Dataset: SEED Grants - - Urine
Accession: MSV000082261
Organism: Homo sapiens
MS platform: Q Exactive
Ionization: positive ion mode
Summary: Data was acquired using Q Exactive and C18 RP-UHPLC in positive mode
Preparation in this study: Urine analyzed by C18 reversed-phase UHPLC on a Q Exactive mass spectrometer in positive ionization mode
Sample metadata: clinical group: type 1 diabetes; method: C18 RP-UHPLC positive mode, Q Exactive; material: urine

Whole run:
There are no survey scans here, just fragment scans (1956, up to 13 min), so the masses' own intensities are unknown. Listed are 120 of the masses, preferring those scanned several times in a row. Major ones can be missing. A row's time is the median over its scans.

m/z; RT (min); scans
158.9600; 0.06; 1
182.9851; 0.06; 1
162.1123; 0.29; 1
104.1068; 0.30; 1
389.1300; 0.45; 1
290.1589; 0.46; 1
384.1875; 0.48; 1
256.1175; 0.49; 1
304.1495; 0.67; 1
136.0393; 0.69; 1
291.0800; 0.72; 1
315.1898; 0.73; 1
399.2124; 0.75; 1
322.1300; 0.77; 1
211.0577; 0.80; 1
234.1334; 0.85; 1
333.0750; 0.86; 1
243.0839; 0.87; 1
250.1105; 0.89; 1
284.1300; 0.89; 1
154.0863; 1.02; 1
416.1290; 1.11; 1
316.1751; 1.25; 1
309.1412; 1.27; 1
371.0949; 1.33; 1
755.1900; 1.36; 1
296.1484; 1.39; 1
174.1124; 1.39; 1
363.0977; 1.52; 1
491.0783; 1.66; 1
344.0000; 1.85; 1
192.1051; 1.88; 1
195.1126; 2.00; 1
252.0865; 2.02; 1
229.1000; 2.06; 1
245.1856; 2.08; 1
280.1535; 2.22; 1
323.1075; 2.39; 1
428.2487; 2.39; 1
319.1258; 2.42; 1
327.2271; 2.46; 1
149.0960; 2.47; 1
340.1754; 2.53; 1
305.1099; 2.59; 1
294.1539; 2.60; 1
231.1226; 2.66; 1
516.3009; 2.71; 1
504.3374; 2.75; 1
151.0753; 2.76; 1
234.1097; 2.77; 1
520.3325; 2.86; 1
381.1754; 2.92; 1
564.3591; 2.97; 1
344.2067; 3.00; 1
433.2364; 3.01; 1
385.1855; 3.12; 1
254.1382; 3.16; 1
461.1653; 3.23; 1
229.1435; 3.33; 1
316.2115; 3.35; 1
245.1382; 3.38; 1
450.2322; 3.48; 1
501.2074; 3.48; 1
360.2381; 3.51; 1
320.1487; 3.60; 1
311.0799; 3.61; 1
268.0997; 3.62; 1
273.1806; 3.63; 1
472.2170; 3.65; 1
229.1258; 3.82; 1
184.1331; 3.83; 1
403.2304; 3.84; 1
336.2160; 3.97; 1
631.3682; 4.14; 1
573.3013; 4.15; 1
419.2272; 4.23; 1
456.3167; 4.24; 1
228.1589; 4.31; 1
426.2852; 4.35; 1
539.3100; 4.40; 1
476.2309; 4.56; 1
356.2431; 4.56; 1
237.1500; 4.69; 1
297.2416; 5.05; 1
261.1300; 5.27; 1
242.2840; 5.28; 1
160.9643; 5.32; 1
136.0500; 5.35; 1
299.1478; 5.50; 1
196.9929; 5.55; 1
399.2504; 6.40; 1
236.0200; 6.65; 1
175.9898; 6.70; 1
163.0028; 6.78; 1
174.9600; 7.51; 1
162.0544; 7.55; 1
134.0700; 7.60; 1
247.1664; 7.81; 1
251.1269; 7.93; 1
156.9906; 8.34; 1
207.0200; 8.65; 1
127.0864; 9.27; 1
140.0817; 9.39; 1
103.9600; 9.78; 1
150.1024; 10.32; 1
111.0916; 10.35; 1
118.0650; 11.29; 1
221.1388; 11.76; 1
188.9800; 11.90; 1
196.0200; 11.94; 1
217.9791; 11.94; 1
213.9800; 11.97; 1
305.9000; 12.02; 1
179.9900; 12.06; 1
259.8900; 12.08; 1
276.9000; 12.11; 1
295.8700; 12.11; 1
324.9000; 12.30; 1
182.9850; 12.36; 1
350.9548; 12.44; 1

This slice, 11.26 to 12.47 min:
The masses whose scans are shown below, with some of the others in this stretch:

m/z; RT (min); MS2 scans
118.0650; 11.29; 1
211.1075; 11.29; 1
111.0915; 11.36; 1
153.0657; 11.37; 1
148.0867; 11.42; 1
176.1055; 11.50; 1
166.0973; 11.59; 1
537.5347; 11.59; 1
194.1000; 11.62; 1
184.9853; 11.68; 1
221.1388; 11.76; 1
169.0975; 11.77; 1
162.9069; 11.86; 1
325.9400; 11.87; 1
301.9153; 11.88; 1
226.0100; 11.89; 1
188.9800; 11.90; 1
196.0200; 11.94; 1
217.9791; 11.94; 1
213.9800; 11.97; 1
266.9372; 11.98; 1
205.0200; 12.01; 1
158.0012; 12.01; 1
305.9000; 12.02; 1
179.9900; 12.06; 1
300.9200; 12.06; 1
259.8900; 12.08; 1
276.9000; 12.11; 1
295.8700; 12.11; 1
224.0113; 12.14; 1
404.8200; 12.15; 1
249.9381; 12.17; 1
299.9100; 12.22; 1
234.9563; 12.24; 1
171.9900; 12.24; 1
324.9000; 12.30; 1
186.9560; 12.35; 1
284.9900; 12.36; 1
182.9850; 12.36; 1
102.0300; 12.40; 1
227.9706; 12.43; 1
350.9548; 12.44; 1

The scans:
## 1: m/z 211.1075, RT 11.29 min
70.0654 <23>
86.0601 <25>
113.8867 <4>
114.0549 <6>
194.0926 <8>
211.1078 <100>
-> C10H15N2O3+; most likely C10H14N2O3 as [M+H]+. No structure assigned. (p = 0.88). Likely class: Carboxylic acids and derivatives.
Ranked candidates for C10H14N2O3 [M+H]+:
0.48 Cyclic-Pro-hyp, O=C1C2CC(O)CN2C(=O)C2CCCN12
0.03 3-methyl-1-(6-oxopiperidin-3-yl)pyrrolidine-2,5-dione, CC1CC(=O)N(C2CCC(=O)NC2)C1=O
0.49 not listed
Peak assignments:
m/z 70.0654 C4H8N+
m/z 86.0601 C4H8NO+
m/z 114.0549 C5H8NO2+ (C5H7NO lost)
m/z 211.1078 C10H15N2O3+ (precursor)

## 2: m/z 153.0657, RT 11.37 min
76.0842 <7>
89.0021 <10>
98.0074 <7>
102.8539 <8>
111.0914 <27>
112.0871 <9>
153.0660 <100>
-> Tentative composition C7H9N2O2+.

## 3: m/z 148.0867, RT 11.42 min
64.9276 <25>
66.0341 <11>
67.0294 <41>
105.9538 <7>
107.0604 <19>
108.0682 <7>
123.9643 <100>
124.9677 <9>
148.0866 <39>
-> Tentative composition C8H10N3+. Some main peaks are unassigned, so the spectrum may be mixed.

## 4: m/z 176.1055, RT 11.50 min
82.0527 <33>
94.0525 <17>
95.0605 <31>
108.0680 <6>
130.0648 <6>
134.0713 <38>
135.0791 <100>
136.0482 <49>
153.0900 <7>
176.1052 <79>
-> Low-mass fragments fit 134.0713 C7H8N3+, 130.0648 C9H8N+. No confident formula. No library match.

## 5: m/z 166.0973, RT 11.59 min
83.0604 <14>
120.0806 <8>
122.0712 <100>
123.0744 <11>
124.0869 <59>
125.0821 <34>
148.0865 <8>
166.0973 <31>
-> C8H12N3O+; most likely C8H11N3O as [M+H]+. No structure assigned. (p = 0.89).
Ranked candidates for C8H11N3O [M+H]+:
0.05 N-[(2-methylpyrimidin-4-yl)methyl]acetamide, CC(=O)NCc1ccnc(C)n1
0.05 CC(=O)Cc1cnc(C)nc1N (in silico)
0.03 Cc1ncc(CCC=O)c(N)n1 (in silico)
0.87 not listed
Peak assignments:
m/z 83.0604 C4H7N2+ (C4H5NO lost)
m/z 122.0712 C6H8N3+ (C2H4O lost)
m/z 124.0869 C6H10N3+ (C2H2O lost)
m/z 148.0865 C8H10N3+ (H2O lost)
m/z 166.0973 C8H12N3O+ (precursor)

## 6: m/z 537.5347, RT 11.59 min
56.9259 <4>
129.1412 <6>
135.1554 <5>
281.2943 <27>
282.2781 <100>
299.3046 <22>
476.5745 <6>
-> [M+H]+ of C34H68N2O2; probably N-[2-(hexadecanoylamino)ethyl]hexadecanamide, CCCCCCCCCCCCCCCC(=O)NCCNC(=O)CCCCCCCCCCCCCCC or a near isomer. (p = 0.72).
Peak assignments:
m/z 281.2943 C18H37N2+
m/z 282.2781 C18H36NO+
m/z 299.3046 C18H39N2O+

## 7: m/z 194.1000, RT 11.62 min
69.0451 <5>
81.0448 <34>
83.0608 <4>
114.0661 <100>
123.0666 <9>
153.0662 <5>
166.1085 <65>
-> Low-mass fragments fit 114.0661 C4H8N3O+, 81.0448 C4H5N2+. No confident formula. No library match.

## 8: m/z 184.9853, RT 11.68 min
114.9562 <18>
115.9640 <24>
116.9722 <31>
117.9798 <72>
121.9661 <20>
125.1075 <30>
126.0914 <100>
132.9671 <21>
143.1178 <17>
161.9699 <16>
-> Reads as inorganic or metal-containing ion. (p = 0.80)

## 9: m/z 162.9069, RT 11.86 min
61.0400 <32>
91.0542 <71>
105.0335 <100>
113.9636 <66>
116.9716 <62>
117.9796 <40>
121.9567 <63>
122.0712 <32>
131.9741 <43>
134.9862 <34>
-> No confident formula. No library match.

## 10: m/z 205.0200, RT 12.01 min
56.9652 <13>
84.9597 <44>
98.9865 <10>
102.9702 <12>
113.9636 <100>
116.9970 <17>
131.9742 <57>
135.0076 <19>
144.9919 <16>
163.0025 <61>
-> Reads as inorganic or metal-containing ion. (p = 0.80)

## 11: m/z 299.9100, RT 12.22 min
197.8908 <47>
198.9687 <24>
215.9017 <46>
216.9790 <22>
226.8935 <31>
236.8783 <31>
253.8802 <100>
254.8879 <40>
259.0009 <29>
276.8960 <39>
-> Reads as inorganic or metal-containing ion. (p = 0.80)

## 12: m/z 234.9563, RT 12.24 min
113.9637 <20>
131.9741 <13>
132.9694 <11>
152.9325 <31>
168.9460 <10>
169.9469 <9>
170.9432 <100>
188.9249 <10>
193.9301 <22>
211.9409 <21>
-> Reads as inorganic or metal-containing ion. (p = 0.80)

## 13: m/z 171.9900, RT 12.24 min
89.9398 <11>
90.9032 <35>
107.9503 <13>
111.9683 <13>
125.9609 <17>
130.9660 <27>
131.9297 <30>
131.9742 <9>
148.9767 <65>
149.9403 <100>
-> Reads as inorganic or metal-containing ion. (p = 0.80)

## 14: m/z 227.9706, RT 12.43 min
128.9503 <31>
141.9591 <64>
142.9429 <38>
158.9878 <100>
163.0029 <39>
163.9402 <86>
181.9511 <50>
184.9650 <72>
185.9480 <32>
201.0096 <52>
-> Reads as metal adduct ion. (p = 0.51)

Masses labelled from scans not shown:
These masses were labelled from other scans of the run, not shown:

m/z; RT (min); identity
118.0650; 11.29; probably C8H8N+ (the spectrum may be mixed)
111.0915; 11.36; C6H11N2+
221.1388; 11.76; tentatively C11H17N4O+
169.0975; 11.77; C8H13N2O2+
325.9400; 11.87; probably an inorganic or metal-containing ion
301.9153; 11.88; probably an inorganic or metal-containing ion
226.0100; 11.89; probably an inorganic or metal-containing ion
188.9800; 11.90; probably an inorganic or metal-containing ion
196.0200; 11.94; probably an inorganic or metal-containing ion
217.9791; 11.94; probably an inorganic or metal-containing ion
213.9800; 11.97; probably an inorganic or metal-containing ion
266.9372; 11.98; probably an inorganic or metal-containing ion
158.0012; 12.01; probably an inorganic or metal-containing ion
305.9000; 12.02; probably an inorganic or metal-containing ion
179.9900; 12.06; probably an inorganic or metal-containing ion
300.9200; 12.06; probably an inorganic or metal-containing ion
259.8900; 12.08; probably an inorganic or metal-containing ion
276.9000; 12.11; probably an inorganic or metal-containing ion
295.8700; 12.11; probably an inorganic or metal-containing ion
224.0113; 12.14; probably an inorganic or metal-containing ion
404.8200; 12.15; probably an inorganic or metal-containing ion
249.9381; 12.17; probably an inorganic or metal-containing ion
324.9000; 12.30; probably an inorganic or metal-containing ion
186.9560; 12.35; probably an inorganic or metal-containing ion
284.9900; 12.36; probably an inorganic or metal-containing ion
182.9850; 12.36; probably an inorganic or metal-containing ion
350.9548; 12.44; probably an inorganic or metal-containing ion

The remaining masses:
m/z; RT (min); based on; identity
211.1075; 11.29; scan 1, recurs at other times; probably C10H14N2O3 [M+H]+ (perhaps background, or a peak's tail)
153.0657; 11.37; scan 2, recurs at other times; tentatively C7H9N2O2+ (perhaps background, or a peak's tail)
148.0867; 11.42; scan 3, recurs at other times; tentatively C8H10N3+ (the spectrum may be mixed) (perhaps background, or a peak's tail)
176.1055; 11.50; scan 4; unknown
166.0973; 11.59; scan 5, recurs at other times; probably C8H11N3O [M+H]+ (perhaps background, or a peak's tail)
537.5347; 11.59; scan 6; likely N-[2-(hexadecanoylamino)ethyl]hexadecanamide or an isomer, C34H68N2O2 [M+H]+, usually a lab contaminant
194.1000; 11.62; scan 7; unknown
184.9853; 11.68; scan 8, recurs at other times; probably an inorganic or metal-containing ion (perhaps background, or a peak's tail)
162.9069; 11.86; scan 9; unknown
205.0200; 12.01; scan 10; probably an inorganic or metal-containing ion
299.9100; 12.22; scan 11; probably an inorganic or metal-containing ion
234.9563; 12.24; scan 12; probably an inorganic or metal-containing ion
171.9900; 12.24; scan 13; probably an inorganic or metal-containing ion
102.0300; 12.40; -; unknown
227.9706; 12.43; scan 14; probably a metal adduct ion